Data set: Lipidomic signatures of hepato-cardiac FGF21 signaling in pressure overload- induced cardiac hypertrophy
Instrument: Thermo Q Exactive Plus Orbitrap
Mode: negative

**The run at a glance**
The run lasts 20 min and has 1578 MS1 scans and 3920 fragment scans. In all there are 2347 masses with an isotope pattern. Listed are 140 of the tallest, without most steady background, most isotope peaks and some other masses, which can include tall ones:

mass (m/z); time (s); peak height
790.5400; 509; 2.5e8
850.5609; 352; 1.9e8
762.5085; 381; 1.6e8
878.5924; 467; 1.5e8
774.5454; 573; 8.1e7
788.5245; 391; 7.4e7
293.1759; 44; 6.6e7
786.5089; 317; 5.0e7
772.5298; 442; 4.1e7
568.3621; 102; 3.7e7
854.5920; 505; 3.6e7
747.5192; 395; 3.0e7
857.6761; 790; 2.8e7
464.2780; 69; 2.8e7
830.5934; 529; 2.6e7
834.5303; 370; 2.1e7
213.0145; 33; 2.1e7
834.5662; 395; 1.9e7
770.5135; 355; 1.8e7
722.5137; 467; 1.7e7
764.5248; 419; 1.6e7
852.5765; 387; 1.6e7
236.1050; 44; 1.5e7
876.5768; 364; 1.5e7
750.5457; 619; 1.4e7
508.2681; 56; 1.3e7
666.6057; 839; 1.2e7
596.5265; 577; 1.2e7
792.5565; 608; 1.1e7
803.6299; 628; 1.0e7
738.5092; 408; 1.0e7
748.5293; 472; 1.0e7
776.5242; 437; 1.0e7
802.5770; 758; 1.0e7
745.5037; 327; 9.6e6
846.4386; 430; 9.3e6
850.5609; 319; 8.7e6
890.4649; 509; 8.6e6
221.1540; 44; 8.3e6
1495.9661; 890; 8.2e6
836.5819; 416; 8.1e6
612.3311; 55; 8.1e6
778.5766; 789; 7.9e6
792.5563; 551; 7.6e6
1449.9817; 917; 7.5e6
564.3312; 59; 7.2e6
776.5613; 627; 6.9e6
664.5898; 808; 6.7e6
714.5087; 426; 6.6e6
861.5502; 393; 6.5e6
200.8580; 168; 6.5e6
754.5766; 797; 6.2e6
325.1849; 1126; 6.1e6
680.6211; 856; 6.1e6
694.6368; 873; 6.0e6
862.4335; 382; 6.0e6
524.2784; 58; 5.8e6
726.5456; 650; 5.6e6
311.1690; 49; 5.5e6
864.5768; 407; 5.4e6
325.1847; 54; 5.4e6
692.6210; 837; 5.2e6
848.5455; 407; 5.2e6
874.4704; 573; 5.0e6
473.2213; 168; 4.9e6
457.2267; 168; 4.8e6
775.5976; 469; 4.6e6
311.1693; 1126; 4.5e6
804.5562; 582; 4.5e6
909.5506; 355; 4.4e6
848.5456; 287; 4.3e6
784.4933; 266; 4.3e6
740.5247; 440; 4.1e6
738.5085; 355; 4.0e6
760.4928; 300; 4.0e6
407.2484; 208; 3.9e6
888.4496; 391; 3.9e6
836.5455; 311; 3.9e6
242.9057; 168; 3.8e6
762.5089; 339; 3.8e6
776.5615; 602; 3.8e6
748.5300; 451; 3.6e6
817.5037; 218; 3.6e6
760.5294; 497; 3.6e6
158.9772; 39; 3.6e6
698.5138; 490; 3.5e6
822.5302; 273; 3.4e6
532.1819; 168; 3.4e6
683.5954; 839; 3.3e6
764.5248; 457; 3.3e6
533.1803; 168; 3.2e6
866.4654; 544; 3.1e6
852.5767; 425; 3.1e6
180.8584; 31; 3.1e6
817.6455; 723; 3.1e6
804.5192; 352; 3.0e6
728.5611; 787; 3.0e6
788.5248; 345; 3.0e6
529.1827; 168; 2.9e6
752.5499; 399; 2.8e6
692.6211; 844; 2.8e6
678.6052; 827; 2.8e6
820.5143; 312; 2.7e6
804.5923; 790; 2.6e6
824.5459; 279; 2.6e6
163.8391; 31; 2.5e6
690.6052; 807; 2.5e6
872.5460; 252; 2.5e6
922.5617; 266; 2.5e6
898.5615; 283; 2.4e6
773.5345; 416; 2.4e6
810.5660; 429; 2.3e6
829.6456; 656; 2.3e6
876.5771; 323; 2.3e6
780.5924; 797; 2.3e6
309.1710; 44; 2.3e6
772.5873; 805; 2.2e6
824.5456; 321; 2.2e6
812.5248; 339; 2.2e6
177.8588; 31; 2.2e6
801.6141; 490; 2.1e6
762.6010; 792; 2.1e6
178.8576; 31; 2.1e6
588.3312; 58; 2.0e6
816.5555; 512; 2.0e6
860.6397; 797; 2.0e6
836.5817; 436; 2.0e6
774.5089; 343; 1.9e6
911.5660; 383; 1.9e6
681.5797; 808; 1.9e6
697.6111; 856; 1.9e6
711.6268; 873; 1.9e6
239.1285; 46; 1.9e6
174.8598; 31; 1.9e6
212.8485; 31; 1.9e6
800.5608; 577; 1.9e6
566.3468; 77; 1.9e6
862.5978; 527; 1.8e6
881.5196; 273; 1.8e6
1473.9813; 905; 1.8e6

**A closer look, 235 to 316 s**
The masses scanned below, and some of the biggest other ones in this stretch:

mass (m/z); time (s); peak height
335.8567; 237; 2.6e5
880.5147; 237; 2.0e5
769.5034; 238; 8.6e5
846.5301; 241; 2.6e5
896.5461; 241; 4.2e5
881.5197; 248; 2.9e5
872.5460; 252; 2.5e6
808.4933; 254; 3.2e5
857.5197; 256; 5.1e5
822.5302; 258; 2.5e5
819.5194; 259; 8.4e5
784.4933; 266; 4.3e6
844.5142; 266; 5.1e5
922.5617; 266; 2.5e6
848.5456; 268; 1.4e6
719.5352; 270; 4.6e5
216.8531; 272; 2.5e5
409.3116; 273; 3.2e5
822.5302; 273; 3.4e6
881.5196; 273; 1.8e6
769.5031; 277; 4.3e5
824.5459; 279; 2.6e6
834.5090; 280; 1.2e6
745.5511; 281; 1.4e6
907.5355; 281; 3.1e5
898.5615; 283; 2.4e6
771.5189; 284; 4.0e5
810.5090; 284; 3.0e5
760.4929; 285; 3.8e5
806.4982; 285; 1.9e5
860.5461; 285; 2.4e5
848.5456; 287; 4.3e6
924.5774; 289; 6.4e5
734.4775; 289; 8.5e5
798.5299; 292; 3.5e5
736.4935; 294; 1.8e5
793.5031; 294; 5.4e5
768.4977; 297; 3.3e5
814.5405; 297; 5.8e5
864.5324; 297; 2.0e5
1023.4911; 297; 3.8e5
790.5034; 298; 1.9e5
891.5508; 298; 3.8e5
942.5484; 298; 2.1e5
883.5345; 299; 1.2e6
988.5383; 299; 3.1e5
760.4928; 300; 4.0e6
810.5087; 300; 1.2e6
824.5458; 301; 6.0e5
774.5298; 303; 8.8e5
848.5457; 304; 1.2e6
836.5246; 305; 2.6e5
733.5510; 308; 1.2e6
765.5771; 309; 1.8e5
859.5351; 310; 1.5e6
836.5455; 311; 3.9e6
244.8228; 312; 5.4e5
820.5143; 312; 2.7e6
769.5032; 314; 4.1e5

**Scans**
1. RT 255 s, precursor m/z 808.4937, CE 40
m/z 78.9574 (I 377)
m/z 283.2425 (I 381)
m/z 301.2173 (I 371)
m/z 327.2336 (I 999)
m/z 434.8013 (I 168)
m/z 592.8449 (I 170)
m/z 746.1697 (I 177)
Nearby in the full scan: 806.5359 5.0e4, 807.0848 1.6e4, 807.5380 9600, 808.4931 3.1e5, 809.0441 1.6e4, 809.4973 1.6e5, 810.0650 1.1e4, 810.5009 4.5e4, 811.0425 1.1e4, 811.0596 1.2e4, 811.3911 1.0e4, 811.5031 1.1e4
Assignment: C47H71NO8P-; most likely C47H72NO8P as [M-H]-. No structure assigned. Likely class: Glycerophospholipids.
Peak formulas, by exact mass:
- 327.2336 C22H31O2-
- 301.2173 C20H29O2-
- 283.2425 C21H31-

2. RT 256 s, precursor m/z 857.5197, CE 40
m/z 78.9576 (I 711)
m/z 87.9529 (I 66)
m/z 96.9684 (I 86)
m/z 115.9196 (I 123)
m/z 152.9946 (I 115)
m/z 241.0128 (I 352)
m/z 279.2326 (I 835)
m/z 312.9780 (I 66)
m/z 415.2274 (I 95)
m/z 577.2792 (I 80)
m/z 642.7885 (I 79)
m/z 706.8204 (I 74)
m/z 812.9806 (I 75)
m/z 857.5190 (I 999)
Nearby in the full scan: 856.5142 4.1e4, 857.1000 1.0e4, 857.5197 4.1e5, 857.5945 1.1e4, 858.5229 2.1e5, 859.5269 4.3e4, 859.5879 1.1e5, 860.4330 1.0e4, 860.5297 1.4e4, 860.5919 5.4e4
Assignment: [M-H]- of PI 18:2_18:2, C45H79O13P (rule-based lipid annotation).
Peak formulas, by exact mass:
- 857.5190 precursor
- 577.2792 C27H46O11P-
- 415.2274 C28H31O3-
- 279.2326 C18H31O2-

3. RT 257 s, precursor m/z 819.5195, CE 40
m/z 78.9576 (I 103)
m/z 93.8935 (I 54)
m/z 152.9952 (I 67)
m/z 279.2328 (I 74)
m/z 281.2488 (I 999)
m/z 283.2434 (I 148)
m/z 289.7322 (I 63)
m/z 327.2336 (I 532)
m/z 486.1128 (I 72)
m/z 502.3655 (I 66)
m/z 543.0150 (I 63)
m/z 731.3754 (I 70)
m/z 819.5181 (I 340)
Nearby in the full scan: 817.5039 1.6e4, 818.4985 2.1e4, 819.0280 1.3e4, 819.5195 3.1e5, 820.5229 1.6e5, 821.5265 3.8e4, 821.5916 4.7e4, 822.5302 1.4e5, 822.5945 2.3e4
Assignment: Lipid: PG 18:1_22:6 (C46H77O10P, [M-H]-). Double-bond positions are not determined.
Peak formulas, by exact mass:
- 819.5181 precursor
- 327.2336 C22H31O2-
- 283.2434 C21H31-
- 281.2488 C18H33O2-
- 279.2328 C18H31O2-
- 152.9952 C3H6O5P-

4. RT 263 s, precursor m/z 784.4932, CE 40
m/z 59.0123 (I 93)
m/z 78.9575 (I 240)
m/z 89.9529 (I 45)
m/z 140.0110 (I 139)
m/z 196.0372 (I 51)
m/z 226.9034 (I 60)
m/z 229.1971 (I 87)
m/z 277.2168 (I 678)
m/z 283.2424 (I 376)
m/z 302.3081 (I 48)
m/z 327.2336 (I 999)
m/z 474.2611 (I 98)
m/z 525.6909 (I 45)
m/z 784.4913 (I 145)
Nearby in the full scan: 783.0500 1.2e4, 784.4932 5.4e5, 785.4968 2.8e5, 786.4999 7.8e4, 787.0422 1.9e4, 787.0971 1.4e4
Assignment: phosphatidylethanolamine; PE 18:3_22:6; C45H72NO8P; [M-H]-. Double-bond positions are not determined.
Peak formulas, by exact mass:
- 784.4913 precursor
- 474.2611 C23H41NO7P-
- 327.2336 C22H31O2-
- 283.2424 C21H31-
- 277.2168 C18H29O2-
- 196.0372 C5H11NO5P-
- 140.0110 C2H7NO4P-

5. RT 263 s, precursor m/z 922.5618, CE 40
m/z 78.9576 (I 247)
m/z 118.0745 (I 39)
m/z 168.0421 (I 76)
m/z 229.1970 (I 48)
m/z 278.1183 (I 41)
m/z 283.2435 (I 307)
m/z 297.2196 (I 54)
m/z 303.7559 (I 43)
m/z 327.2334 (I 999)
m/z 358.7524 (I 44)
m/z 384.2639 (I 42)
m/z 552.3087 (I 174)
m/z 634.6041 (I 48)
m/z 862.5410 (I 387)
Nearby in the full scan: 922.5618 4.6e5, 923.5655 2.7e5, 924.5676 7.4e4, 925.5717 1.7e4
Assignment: Fragments are those of a phosphatidylcholine. Mass fits PC 22:6_22:6, C52H80NO8P, as [M+HCOO]-. Chain lengths come from the fragments; sn-positions and double-bond positions are open.
Peak formulas, by exact mass:
- 862.5410 C51H77NO8P-
- 552.3087 C29H47NO7P-
- 327.2334 C22H31O2-
- 297.2196 C14H34O4P-
- 283.2435 C21H31-
- 278.1183 C18H16NO2-
- 168.0421 C4H11NO4P-

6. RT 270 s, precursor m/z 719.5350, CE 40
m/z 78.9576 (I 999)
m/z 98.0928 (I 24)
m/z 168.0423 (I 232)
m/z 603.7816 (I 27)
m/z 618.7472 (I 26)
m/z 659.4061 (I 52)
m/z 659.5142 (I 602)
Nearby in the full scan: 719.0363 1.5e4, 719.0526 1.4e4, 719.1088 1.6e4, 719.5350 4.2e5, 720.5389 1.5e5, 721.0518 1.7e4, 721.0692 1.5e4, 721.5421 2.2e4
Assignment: Lipid: SM 32:1;O2 (C37H75N2O6P, [M+HCOO]-). Sum composition; the individual chains are not resolved.
Peak formulas, by exact mass:
- 659.5142 C36H72N2O6P-
- 168.0423 C4H11NO4P-

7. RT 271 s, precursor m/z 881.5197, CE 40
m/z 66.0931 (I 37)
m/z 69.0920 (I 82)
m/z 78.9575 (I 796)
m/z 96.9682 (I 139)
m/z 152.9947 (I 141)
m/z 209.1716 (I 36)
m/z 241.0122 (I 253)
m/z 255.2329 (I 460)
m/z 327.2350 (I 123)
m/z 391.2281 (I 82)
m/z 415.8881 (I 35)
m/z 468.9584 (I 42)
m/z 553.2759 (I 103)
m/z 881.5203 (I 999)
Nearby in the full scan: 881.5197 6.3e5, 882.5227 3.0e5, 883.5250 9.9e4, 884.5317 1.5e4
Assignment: Composition C47H78O13P-; not identified further. A better scan would help confirm this.

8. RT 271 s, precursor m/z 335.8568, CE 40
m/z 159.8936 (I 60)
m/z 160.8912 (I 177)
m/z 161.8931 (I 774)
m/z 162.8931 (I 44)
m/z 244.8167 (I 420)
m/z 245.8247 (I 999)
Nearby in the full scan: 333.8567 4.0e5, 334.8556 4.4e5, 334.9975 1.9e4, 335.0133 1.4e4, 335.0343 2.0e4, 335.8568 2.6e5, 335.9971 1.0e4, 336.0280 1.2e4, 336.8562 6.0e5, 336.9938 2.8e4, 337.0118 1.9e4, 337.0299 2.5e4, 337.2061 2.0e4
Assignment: Likely inorganic or metal-containing ion.

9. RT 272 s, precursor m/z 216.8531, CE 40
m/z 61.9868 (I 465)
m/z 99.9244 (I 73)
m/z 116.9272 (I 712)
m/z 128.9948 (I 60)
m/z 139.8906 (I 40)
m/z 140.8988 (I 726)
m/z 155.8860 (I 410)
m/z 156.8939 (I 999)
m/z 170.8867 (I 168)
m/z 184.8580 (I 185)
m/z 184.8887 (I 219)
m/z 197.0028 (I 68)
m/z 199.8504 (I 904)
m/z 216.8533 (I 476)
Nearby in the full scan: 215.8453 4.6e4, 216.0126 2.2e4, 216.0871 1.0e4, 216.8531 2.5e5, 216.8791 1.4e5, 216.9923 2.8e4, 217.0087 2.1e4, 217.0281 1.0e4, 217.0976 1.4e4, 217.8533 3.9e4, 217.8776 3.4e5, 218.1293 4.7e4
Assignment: Likely inorganic or metal-containing ion.

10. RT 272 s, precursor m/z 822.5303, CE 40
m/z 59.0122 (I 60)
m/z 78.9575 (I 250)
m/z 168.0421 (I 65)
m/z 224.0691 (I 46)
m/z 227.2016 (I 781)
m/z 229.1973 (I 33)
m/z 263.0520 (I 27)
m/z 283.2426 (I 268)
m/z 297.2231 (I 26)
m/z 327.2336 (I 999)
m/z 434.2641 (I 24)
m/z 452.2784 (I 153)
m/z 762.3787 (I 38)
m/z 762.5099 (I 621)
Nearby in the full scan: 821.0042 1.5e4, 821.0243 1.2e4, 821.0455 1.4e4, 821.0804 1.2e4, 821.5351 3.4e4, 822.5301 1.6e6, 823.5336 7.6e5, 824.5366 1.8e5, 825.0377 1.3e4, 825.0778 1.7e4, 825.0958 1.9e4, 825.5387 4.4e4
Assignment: The fragments point to phosphatidylcholine: PC 14:0_22:6, C44H76NO8P, [M+HCOO]-. Chain lengths come from the fragments; sn-positions and double-bond positions are open.
Peak formulas, by exact mass:
- 452.2784 C21H43NO7P-
- 327.2336 C22H31O2-
- 283.2426 C21H31-
- 227.2016 C14H27O2-
- 224.0691 C7H15NO5P-
- 168.0421 C4H11NO4P-

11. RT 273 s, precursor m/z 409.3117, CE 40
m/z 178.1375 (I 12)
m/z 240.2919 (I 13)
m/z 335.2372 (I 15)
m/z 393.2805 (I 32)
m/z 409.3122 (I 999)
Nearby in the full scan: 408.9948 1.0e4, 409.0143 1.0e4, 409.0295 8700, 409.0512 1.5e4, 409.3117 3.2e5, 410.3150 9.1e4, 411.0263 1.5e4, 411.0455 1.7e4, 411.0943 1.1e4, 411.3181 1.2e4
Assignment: Composition C28H41O2-; not identified further.
Structure candidates for C28H42O2 [M-H]-, most likely first:
- 2,6-ditert-butyl-4-(3,5-ditert-butyl-4-hydroxyphenyl)phenol, CC(C)(C)c1cc(-c2cc(C(C)(C)C)c(O)c(C(C)(C)C)c2)cc(C(C)(C)C)c1O 33%
- not listed 67%
Peak formulas, by exact mass:
- 409.3122 precursor
- 393.2805 C27H37O2-
- 335.2372 C24H31O-

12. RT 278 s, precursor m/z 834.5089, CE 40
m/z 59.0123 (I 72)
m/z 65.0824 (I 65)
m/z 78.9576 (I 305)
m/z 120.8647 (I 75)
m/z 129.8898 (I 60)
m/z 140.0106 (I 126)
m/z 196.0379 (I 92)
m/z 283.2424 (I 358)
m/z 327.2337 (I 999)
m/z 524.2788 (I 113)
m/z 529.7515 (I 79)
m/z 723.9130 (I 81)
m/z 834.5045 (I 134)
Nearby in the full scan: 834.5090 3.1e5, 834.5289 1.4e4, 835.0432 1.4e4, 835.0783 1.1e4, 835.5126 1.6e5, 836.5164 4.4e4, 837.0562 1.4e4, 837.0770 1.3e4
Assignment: Level 3: PE 22:6_22:6 | C49H74NO8P | [M-H]-.
Peak formulas, by exact mass:
- 834.5045 precursor
- 283.2424 C21H31-
- 196.0379 C5H11NO5P-
- 140.0106 C6H4O4-•

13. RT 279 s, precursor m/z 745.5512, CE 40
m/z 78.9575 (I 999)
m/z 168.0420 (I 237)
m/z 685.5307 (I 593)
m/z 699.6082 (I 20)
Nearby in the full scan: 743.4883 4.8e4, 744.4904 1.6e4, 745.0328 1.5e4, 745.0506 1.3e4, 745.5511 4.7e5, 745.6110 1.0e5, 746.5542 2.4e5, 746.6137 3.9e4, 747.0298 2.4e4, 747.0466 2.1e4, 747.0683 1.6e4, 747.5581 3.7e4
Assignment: Level 3: SM 34:2;O2 | C39H77N2O6P | [M+HCOO]-.
Peak formulas, by exact mass:
- 168.0420 C4H11NO4P-

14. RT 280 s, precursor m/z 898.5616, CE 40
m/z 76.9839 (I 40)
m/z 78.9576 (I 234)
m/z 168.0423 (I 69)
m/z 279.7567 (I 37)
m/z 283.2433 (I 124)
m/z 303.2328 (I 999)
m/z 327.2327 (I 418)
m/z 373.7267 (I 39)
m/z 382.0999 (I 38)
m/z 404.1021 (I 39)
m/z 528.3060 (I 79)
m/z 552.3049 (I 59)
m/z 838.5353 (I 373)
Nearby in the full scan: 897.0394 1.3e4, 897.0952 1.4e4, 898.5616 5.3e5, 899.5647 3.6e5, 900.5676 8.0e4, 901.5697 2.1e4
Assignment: [M+HCOO]- of PC 20:4_22:6, C50H80NO8P (rule-based lipid annotation). Double-bond positions are not determined.
Peak formulas, by exact mass:
- 327.2327 C22H31O2-
- 303.2328 C20H31O2-
- 283.2433 C21H31-
- 168.0423 C4H11NO4P-

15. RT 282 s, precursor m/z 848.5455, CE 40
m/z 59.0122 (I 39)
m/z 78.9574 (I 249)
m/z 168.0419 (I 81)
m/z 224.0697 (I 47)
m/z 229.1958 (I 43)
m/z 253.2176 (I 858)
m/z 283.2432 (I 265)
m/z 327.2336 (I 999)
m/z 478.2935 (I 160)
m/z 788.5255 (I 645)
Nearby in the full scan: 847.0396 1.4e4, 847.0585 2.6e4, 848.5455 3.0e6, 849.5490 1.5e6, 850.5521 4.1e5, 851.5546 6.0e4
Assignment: phosphatidylcholine; PC 16:1_22:6; C46H78NO8P; [M+HCOO]-. Chain lengths come from the fragments; sn-positions and double-bond positions are open.
Peak formulas, by exact mass:
- 478.2935 C23H45NO7P-
- 327.2336 C22H31O2-
- 283.2432 C21H31-
- 253.2176 C16H29O2-
- 229.1958 C17H25-
- 224.0697 C7H15NO5P-

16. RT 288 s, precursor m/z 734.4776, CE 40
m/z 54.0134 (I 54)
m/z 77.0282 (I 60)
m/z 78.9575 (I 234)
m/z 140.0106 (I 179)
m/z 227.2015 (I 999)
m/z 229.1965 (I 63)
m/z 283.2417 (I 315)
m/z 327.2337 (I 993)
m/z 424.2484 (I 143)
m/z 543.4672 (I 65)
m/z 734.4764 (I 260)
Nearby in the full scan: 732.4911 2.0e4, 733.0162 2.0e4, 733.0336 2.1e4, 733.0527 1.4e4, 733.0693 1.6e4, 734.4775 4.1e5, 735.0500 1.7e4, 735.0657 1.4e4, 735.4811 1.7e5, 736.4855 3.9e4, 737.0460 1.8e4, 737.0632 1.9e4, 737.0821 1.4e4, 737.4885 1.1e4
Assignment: Fragments are those of a phosphatidylethanolamine. Mass fits PE 14:0_22:6, C41H70NO8P, as [M-H]-. Chain lengths come from the fragments; sn-positions and double-bond positions are open.
Peak formulas, by exact mass:
- 734.4764 precursor
- 424.2484 C26H34NO4-
- 229.1965 C17H25-
- 227.2015 C14H27O2-
- 140.0106 C6H4O4-•

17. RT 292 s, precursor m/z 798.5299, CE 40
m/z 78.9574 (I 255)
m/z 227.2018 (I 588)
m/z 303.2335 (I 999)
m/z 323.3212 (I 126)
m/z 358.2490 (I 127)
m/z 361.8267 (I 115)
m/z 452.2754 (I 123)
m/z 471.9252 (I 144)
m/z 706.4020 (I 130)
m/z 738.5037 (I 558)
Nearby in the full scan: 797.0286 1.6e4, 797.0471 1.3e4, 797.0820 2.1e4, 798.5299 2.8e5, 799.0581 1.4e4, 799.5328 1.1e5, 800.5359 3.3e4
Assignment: The fragments point to phosphatidylcholine: PC 14:0_20:4, C42H76NO8P, [M+HCOO]-. Double-bond positions are not determined.
Peak formulas, by exact mass:
- 303.2335 C20H31O2-
- 227.2018 C14H27O2-

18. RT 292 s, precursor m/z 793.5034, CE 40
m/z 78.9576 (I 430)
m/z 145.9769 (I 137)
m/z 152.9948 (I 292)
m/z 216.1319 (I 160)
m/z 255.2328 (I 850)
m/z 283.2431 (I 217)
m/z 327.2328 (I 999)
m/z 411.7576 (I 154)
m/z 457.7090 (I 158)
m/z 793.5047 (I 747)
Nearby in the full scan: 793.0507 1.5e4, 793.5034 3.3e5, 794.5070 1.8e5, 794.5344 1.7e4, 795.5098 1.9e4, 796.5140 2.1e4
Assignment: [M-H]- of PG 16:0_22:6, C44H75O10P (rule-based lipid annotation).
Peak formulas, by exact mass:
- 793.5047 precursor
- 327.2328 C22H31O2-
- 283.2431 C21H31-
- 255.2328 C16H31O2-
- 152.9948 C3H6O5P-
- 145.9769 C4H3O4P-•

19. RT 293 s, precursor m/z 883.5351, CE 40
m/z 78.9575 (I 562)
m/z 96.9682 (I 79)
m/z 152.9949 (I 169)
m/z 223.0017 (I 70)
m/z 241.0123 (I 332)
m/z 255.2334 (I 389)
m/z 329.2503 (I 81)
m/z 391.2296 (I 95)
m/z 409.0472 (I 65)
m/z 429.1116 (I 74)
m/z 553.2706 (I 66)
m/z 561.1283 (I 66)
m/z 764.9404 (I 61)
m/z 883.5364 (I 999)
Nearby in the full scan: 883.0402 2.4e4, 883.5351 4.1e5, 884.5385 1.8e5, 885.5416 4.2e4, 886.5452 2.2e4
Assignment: PI 16:0_22:5, C47H81O13P, [M-H]-; phosphatidylinositol by its class-specific fragments. Chain lengths come from the fragments; sn-positions and double-bond positions are open.
Peak formulas, by exact mass:
- 883.5364 precursor
- 409.0472 C21H14O7P-
- 255.2334 C16H31O2-
- 241.0123 C6H10O8P-
- 223.0017 C6H8O7P-
- 152.9949 C3H6O5P-

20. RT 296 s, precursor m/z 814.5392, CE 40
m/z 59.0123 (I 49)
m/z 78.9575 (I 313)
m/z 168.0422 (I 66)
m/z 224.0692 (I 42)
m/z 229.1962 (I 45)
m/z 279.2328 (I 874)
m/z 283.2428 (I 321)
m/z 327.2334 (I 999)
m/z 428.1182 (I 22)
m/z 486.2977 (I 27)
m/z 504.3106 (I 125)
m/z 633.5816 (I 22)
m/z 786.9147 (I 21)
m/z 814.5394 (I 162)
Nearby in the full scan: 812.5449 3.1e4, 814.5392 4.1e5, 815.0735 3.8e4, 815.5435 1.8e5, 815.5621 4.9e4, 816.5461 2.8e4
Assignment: C47H77NO8P-; most likely C47H78NO8P as [M-H]-. No structure assigned. Likely class: Glycerophospholipids.
Peak formulas, by exact mass:
- 814.5394 precursor
- 327.2334 C22H31O2-
- 283.2428 C21H31-
- 279.2328 C18H31O2-
- 229.1962 C17H25-
- 224.0692 C7H15NO5P-
- 168.0422 C4H11NO4P-

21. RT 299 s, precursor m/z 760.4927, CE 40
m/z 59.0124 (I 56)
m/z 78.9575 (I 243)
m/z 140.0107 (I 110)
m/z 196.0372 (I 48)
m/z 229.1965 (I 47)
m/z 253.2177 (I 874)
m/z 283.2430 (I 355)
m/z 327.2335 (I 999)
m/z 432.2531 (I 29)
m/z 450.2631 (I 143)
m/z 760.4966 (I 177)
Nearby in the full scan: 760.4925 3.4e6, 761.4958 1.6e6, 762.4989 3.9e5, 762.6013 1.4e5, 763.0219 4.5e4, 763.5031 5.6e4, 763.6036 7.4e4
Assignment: The fragments point to phosphatidylethanolamine: PE 16:1_22:6, C43H72NO8P, [M-H]-. Chain lengths come from the fragments; sn-positions and double-bond positions are open.
Peak formulas, by exact mass:
- 760.4966 precursor
- 450.2631 C21H41NO7P-
- 327.2335 C22H31O2-
- 283.2430 C21H31-
- 253.2177 C16H29O2-
- 229.1965 C17H25-
- 196.0372 C5H11NO5P-
- 140.0107 C2H7NO4P-

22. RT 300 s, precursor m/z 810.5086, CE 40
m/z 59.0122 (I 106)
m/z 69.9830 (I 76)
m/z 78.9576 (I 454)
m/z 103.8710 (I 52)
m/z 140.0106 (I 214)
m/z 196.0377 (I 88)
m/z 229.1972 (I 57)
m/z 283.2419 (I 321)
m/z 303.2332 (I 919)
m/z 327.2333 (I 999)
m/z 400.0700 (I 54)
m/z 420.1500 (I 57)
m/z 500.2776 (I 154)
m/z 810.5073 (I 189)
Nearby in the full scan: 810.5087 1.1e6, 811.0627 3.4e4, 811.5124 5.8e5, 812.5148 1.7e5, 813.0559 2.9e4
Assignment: PE 20:4_22:6, C47H74NO8P, [M-H]-; phosphatidylethanolamine by its class-specific fragments.
Peak formulas, by exact mass:
- 810.5073 precursor
- 500.2776 C25H43NO7P-
- 327.2333 C22H31O2-
- 303.2332 C20H31O2-
- 196.0377 C5H11NO5P-
- 140.0106 C6H4O4-•

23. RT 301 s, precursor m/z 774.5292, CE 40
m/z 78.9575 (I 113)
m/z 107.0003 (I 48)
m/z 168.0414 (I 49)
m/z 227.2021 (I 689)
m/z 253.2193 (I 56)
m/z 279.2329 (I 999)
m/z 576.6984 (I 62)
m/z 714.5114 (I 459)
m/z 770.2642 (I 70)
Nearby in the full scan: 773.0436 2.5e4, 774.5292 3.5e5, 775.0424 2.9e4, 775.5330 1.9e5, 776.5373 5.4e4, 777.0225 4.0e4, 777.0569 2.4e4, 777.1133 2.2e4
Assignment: The fragments point to phosphatidylcholine: PC 14:0_18:2, C40H76NO8P, [M+HCOO]-.
Peak formulas, by exact mass:
- 279.2329 C18H31O2-
- 227.2021 C14H27O2-

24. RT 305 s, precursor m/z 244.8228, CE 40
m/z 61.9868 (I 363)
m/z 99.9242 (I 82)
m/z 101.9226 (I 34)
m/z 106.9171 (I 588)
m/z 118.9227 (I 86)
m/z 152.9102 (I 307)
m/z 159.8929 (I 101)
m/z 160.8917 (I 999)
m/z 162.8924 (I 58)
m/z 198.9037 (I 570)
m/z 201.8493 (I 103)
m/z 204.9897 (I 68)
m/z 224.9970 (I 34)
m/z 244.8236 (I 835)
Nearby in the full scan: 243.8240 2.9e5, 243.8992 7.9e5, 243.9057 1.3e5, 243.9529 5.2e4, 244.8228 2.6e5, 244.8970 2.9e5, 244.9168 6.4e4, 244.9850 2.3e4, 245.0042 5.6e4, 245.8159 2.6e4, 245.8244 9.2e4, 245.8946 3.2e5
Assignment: Likely inorganic or metal-containing ion. The spectrum may be mixed.

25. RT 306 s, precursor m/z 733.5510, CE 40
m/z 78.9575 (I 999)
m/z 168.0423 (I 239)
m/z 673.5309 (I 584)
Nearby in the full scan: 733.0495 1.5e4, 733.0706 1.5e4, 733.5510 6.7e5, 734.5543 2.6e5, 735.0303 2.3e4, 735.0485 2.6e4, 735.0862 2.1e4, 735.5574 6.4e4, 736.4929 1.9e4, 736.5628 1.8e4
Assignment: sphingomyelin; SM 33:1;O2; C38H77N2O6P; [M+HCOO]-. Sum composition; the individual chains are not resolved.
Peak formulas, by exact mass:
- 168.0423 C4H11NO4P-

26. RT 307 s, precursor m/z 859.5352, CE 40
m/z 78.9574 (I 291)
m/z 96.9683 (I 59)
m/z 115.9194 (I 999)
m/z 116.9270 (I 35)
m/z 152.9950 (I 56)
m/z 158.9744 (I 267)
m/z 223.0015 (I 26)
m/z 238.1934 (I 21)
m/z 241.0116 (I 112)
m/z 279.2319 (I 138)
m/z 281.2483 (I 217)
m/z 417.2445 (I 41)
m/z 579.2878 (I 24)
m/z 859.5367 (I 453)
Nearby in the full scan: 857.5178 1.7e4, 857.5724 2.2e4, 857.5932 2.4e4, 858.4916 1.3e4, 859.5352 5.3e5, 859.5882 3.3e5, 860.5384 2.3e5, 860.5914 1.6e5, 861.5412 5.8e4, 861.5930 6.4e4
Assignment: Lipid: PI 18:1_18:2 (C45H81O13P, [M-H]-). Double-bond positions are not determined.
Peak formulas, by exact mass:
- 859.5367 precursor
- 281.2483 C18H33O2-
- 279.2319 C18H31O2-
- 241.0116 C6H10O8P-
- 152.9950 C3H6O5P-

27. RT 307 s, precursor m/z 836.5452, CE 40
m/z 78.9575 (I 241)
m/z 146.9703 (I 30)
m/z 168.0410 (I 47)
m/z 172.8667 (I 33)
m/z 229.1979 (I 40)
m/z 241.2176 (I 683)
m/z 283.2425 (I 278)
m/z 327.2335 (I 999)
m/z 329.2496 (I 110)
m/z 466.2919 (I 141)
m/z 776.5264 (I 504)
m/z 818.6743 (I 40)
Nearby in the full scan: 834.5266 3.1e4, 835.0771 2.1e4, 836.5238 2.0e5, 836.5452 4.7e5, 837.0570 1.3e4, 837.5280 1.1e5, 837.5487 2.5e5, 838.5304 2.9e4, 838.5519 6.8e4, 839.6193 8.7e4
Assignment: Fragments are those of a phosphatidylcholine. Mass fits PC 15:0_22:6, C45H78NO8P, as [M+HCOO]-.
Peak formulas, by exact mass:
- 466.2919 C26H42O7-•
- 327.2335 C22H31O2-
- 283.2425 C21H31-
- 241.2176 C15H29O2-

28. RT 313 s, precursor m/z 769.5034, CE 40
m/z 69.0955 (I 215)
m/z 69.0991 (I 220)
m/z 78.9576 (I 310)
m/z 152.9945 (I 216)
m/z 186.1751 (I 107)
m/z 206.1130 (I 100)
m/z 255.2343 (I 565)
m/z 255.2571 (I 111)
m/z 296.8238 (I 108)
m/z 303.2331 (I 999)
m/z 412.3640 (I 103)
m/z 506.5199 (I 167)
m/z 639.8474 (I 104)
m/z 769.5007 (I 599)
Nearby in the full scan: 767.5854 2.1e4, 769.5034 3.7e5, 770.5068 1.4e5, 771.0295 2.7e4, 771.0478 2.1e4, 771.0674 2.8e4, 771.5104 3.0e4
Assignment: Composition C42H74O10P-; not identified further. A better scan would help confirm this.

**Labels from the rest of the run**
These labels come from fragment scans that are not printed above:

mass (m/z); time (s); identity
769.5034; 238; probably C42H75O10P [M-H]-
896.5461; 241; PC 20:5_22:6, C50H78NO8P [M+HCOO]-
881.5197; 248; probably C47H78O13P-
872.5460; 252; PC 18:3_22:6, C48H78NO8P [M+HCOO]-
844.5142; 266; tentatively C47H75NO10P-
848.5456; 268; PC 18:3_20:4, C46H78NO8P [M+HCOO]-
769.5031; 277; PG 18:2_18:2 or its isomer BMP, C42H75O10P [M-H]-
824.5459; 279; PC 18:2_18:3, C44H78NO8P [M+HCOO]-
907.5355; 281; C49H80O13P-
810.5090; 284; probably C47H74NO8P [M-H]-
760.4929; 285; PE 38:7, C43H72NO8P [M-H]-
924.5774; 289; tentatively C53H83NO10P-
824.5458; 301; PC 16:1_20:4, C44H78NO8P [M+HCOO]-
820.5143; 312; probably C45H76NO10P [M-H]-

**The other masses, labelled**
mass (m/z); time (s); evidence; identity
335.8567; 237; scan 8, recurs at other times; probably an inorganic or metal-containing ion (perhaps background, or a peak's tail)
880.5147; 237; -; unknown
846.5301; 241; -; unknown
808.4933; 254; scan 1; probably C47H72NO8P [M-H]-
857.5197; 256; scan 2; PI 18:2_18:2, C45H79O13P [M-H]-
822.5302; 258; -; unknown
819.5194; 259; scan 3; PG 18:1_22:6 or its isomer BMP, C46H77O10P [M-H]-
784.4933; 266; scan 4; PE 18:3_22:6, C45H72NO8P [M-H]-
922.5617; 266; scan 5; PC 22:6_22:6, C52H80NO8P [M+HCOO]-
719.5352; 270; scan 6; SM 32:1;O2, C37H75N2O6P [M+HCOO]-
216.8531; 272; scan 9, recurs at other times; probably an inorganic or metal-containing ion (perhaps background, or a peak's tail)
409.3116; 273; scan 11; C28H41O2-
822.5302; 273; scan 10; PC 14:0_22:6, C44H76NO8P [M+HCOO]-
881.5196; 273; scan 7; probably C47H78O13P-
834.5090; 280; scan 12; PE 22:6_22:6, C49H74NO8P [M-H]-
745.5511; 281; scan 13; SM 34:2;O2, C39H77N2O6P [M+HCOO]-
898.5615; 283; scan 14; PC 20:4_22:6, C50H80NO8P [M+HCOO]-
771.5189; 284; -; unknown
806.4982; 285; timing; probably [M+HCOO]- of the molecule that gives 760.4929 (PE 38:7)
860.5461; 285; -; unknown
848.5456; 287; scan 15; PC 16:1_22:6, C46H78NO8P [M+HCOO]-
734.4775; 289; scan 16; PE 14:0_22:6, C41H70NO8P [M-H]-
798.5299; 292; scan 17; PC 14:0_20:4, C42H76NO8P [M+HCOO]-
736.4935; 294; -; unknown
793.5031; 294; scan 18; PG 16:0_22:6 or its isomer BMP, C44H75O10P [M-H]-
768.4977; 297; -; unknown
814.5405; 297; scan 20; probably C47H78NO8P [M-H]-
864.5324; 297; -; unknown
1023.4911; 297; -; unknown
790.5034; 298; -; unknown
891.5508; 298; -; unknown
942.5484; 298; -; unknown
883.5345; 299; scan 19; PI 16:0_22:5, C47H81O13P [M-H]-
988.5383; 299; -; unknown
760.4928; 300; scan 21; PE 16:1_22:6, C43H72NO8P [M-H]-
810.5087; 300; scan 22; PE 20:4_22:6, C47H74NO8P [M-H]-
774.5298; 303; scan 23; PC 14:0_18:2, C40H76NO8P [M+HCOO]-
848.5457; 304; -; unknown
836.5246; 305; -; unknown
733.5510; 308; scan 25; SM 33:1;O2, C38H77N2O6P [M+HCOO]-
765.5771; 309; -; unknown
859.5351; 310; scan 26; PI 18:1_18:2, C45H81O13P [M-H]-
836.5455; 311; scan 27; PC 15:0_22:6, C45H78NO8P [M+HCOO]-
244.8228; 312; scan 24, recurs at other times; probably an inorganic or metal-containing ion (perhaps background, or a peak's tail)
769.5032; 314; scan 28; probably C42H74O10P-

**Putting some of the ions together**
- At 285 s, 2 masses probably come from one molecule, PE 38:7 (C43H72NO8P): 760.4929 [M-H]- and 806.4982 [M+HCOO]-.